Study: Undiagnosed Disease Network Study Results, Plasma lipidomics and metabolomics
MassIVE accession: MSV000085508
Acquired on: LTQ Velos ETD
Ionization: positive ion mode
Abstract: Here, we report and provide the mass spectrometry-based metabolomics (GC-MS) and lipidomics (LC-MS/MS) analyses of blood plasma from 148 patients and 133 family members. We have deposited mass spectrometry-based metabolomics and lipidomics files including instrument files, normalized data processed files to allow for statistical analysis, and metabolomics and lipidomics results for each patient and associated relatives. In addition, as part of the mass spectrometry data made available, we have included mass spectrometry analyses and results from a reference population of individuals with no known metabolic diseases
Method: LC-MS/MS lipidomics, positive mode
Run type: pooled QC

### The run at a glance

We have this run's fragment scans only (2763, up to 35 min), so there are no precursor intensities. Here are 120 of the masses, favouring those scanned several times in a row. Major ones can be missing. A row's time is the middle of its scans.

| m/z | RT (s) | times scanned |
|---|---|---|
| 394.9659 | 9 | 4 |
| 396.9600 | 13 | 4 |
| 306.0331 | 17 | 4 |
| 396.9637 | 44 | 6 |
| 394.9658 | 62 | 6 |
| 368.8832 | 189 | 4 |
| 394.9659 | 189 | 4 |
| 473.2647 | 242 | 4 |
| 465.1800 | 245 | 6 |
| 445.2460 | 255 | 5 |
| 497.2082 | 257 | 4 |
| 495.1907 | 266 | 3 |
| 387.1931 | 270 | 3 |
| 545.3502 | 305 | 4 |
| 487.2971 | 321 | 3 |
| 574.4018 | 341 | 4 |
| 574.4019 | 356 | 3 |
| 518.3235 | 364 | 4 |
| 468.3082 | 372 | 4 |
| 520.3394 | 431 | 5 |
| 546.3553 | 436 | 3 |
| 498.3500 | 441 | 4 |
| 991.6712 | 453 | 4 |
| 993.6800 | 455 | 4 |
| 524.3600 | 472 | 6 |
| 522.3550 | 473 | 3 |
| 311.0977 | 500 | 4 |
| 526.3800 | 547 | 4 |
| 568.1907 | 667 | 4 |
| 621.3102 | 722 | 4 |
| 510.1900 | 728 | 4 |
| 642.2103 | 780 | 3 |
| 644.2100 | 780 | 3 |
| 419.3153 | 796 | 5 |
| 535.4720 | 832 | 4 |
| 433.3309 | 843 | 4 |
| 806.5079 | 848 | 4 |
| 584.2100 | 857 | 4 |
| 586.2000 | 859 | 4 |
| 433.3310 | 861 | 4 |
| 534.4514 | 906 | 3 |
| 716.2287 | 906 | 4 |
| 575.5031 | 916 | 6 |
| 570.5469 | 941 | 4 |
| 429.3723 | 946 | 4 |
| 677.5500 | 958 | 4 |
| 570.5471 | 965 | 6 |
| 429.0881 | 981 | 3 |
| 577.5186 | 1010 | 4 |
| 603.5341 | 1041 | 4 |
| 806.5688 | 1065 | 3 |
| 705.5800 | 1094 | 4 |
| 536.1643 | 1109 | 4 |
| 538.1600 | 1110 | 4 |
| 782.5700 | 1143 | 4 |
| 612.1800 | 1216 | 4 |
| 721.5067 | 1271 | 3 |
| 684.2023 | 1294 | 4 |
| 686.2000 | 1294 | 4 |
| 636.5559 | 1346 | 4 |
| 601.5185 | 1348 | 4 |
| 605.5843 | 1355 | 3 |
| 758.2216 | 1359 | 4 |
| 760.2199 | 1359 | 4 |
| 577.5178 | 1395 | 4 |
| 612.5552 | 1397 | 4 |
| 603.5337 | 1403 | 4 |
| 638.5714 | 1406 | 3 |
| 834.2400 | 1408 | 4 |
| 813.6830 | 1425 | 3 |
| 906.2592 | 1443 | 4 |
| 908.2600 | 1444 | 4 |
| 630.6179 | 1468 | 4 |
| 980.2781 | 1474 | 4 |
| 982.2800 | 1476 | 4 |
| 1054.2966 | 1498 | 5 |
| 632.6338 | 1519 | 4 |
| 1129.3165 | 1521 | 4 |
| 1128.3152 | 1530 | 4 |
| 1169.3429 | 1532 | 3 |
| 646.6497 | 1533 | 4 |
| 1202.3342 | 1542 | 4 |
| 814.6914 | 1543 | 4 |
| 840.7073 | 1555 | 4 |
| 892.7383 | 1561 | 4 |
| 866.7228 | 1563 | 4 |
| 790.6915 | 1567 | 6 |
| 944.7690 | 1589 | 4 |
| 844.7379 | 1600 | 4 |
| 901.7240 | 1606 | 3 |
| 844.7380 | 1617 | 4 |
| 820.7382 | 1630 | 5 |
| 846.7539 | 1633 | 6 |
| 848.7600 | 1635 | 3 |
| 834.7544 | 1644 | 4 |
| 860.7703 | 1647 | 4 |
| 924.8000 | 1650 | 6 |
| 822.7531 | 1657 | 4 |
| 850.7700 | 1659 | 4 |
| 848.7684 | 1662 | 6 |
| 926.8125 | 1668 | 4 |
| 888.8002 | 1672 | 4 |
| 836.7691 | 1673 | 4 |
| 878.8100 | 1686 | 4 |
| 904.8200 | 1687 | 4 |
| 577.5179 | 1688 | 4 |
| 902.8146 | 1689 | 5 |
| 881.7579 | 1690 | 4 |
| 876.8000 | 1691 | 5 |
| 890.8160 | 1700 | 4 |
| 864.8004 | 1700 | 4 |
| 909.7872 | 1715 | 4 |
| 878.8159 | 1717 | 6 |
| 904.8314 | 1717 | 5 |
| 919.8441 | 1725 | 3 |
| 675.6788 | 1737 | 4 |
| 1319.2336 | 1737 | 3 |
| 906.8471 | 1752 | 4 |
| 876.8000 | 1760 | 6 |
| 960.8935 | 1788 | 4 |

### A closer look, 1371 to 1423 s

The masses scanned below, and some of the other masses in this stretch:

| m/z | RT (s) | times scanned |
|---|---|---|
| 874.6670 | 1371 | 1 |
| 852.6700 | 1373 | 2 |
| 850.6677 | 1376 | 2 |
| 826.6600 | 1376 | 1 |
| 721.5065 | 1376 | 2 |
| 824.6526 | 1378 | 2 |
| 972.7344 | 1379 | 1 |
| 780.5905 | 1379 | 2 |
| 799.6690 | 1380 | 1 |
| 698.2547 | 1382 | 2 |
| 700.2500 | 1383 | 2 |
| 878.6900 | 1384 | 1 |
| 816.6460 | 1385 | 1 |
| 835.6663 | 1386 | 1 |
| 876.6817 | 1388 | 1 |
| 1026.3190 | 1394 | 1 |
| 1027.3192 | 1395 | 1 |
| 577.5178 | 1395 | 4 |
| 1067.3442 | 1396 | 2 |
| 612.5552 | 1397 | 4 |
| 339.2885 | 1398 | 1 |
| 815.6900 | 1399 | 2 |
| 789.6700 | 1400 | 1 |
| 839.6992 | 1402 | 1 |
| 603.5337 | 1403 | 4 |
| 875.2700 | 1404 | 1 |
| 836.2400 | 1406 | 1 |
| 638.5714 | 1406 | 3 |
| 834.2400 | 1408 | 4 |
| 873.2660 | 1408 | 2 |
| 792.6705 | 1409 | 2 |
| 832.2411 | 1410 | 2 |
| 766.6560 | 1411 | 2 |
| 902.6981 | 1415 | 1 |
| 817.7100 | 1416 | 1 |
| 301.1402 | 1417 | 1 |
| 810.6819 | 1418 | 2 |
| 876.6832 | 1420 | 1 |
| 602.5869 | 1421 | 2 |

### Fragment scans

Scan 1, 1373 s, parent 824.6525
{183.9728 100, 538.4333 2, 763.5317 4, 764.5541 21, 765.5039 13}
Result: Tentative composition C48H91NO7P+. This scan alone may not settle the call. Much of the strong signal is not assigned to this ion.

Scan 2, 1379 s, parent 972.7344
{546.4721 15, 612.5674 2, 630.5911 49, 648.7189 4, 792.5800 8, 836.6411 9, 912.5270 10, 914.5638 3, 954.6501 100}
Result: Tentative composition C54H102NO13+. This scan alone may not settle the call. Much of the strong signal is not assigned to this ion.

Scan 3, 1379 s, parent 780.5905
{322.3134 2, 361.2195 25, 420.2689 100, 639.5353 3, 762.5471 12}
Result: Ion formula C45H83NO7P+; adduct and structure open. This scan alone may not settle the call.

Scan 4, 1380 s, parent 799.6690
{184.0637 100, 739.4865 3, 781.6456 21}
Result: Ion C46H92N2O6P+, likely [M+H]+ of C46H91N2O6P; structure open. This scan alone may not settle the call. (p = 0.91).
Assigned peaks: 184.0637 = C11H8N2O+•

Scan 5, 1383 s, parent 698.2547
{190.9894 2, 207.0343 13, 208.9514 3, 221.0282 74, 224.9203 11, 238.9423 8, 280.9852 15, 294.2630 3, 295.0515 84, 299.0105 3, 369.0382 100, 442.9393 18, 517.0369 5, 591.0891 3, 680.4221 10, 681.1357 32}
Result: Likely siloxane background ion. This scan alone may not settle the call. (p = 0.93)

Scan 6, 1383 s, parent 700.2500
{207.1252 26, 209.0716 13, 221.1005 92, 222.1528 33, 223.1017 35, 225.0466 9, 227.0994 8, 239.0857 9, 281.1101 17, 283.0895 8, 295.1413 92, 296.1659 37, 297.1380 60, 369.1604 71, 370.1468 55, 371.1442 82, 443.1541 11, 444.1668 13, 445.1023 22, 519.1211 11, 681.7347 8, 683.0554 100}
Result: Likely siloxane background ion. This scan alone may not settle the call. (p = 0.93)

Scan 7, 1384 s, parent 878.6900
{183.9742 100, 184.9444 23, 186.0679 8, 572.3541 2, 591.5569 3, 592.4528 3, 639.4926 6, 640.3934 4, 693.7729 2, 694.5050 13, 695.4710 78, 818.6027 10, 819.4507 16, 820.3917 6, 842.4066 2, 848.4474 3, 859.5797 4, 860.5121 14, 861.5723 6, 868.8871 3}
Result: Tentative composition C52H95NO7P+. The selected precursor is its M+2 isotope peak.

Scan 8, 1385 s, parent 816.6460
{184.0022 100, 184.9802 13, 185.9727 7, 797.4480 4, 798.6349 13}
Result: Tentative composition C46H91NO8P+. This scan alone may not settle the call.

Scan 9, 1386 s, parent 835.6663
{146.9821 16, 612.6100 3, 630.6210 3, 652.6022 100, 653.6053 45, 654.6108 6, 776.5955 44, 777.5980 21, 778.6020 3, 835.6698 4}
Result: [M+Na]+ of SM 42:2;O2, C47H93N2O6P. (p = 1.00).
Assigned peaks: 835.6698 = precursor | 776.5955 = C44H84NNaO6P+ (loss of C3H9N) | 146.9821 = C2H5NaO4P+

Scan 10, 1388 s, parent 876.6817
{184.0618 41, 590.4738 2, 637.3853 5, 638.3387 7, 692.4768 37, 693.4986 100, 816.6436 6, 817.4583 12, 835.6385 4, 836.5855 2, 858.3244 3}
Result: Tentative composition C52H95NO7P+. This scan alone may not settle the call. Much of the strong signal is not assigned to this ion.

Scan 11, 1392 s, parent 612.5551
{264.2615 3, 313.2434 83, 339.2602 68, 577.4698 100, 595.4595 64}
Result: Ion formula C37H74NO5+; adduct and structure open. This scan alone may not settle the call. Much of the strong signal is not assigned to this ion.

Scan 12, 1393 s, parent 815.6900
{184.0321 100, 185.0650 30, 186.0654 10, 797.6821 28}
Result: A weak lead: SM 42:2;O2, C47H93N2O6P, [M+H]+. The selected precursor is its M+2 isotope peak. (p = 0.51)

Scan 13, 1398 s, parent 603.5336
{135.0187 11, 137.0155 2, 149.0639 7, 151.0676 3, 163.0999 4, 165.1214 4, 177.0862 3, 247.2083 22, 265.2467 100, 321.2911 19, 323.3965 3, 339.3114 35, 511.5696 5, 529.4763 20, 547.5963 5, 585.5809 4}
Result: Ion formula C39H71O4+; adduct and structure open. This scan alone may not settle the call. Much of the strong signal is not assigned to this ion.

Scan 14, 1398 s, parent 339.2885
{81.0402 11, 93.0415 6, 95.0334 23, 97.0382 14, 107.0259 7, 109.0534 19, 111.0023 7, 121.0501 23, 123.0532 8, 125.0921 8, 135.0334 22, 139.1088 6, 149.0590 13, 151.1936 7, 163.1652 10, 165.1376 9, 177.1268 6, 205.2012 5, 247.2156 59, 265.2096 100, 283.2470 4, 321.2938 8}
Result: Tentative composition C21H39O3+. This scan alone may not settle the call. Much of the strong signal is not assigned to this ion.

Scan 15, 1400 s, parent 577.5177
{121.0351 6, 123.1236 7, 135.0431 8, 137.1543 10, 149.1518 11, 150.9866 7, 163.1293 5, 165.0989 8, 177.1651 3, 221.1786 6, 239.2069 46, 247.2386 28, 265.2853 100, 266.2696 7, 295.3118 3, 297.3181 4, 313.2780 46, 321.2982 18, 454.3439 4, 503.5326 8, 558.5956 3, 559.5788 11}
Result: Ion formula C37H69O4+; adduct and structure open. This scan alone may not settle the call. Much of the strong signal is not assigned to this ion.

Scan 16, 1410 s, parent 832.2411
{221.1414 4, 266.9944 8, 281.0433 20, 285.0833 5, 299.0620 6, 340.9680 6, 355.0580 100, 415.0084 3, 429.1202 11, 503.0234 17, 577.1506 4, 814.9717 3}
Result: Likely siloxane background ion. This scan alone may not settle the call. (p = 0.93)

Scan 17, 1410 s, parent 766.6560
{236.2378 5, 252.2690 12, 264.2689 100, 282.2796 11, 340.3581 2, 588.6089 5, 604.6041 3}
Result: Ion C46H88NO7+, likely [M+H-H2O]+ of C46H89NO8; structure open. (p = 0.99). Class: Sphingolipids.
Assigned peaks: 588.6089 = C40H78NO+ | 282.2796 = C18H36NO+ | 264.2689 = C18H34N+ | 252.2690 = C17H34N+ | 236.2378 = C16H30N+

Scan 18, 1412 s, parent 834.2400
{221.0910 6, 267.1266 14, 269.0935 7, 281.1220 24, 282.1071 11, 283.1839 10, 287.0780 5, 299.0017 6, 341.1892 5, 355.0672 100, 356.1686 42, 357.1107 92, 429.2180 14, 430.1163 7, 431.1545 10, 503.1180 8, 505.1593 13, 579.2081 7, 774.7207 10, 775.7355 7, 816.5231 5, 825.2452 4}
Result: Likely siloxane background ion. This scan alone may not settle the call. (p = 0.93)

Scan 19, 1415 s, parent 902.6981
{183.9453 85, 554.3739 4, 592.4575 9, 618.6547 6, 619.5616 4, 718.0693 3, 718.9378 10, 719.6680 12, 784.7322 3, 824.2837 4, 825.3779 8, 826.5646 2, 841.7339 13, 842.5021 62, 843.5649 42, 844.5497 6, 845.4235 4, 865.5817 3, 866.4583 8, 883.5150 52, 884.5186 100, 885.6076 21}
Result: Tentative composition C54H97NO7P+. This scan alone may not settle the call. Much of the strong signal is not assigned to this ion.

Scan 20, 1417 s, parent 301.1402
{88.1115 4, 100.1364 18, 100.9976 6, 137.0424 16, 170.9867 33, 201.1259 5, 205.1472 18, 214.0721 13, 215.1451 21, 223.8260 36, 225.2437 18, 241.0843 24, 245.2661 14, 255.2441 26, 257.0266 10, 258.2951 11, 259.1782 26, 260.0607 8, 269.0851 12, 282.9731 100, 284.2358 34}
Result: Ion formula C16H22NaO4+; adduct and structure open. This ion alone may not settle the call. Much of the strong signal is not assigned to this ion.

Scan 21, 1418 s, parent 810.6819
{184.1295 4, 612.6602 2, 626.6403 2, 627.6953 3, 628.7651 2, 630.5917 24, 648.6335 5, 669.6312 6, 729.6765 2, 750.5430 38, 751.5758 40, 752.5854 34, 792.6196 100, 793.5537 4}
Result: Tentative composition C48H92NO8+. This scan alone may not settle the call. Much of the strong signal is not assigned to this ion.

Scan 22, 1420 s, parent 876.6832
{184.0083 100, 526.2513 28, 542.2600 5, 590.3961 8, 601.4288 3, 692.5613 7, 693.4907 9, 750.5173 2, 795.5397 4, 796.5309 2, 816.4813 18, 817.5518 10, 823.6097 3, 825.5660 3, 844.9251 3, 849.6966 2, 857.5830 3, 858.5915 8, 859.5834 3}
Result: Tentative composition C52H95NO7P+. This scan alone may not settle the call. (p = 0.75).
Assigned peaks: 692.5613 = C38H79NO7P+ | 590.3961 = C34H57NO5P+

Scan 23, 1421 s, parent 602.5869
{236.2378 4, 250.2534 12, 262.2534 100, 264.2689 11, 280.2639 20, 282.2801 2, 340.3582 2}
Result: A weak lead: Cer 40:2;O2, C40H77NO3, [M+H-H2O]+. (p = 0.67).
Assigned peaks: 280.2639 = C18H34NO+ | 264.2689 = C18H34N+ | 262.2534 = C18H32N+ | 250.2534 = C17H32N+ | 236.2378 = C16H30N+

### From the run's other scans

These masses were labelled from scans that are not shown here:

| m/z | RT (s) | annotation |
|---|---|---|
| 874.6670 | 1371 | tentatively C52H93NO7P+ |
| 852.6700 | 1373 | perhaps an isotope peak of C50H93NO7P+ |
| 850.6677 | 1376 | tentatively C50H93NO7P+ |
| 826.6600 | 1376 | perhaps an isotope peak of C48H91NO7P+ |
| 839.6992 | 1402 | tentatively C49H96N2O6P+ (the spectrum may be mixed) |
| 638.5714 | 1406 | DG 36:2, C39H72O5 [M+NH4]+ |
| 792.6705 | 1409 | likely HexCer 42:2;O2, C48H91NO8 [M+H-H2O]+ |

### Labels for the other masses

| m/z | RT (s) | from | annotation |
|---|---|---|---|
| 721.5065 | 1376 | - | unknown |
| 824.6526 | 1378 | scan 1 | tentatively C48H91NO7P+ (the spectrum may be mixed) |
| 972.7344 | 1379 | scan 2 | tentatively C54H102NO13+ (the spectrum may be mixed) |
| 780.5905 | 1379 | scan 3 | probably C45H83NO7P+ |
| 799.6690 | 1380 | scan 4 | probably C46H91N2O6P [M+H]+ |
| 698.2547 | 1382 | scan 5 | probably a siloxane background ion |
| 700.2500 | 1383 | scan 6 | probably a siloxane background ion |
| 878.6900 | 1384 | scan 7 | perhaps an isotope peak of C52H95NO7P+ |
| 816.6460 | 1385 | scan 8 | tentatively C46H91NO8P+ |
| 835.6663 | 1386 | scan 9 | SM 42:2;O2, C47H93N2O6P [M+Na]+ |
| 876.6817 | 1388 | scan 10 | tentatively C52H95NO7P+ (the spectrum may be mixed) |
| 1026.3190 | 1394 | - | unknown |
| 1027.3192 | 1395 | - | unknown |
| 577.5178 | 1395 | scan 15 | probably C37H69O4+ (the spectrum may be mixed) |
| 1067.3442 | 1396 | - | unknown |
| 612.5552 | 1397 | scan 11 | probably C37H74NO5+ (the spectrum may be mixed) |
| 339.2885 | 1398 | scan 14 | tentatively C21H39O3+ (the spectrum may be mixed) |
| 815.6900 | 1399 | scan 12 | perhaps an isotope peak of C47H94N2O6P+ |
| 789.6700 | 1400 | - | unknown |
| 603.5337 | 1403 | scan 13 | probably C39H71O4+ (the spectrum may be mixed) |
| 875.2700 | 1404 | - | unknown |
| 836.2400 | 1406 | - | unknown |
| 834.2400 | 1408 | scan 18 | probably a siloxane background ion |
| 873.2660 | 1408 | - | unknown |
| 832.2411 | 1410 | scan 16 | probably a siloxane background ion |
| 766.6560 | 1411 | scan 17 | probably C46H89NO8 [M+H-H2O]+ |
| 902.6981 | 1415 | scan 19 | tentatively C54H97NO7P+ (the spectrum may be mixed) |
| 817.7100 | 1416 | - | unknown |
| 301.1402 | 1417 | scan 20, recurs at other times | probably C16H22NaO4+ (the spectrum may be mixed) (perhaps background, or a peak's tail) |
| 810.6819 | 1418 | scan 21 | tentatively C48H92NO8+ (the spectrum may be mixed) |
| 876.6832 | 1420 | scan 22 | tentatively C52H95NO7P+ |
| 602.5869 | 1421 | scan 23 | tentatively Cer 40:2;O2, C40H77NO3 [M+H-H2O]+ |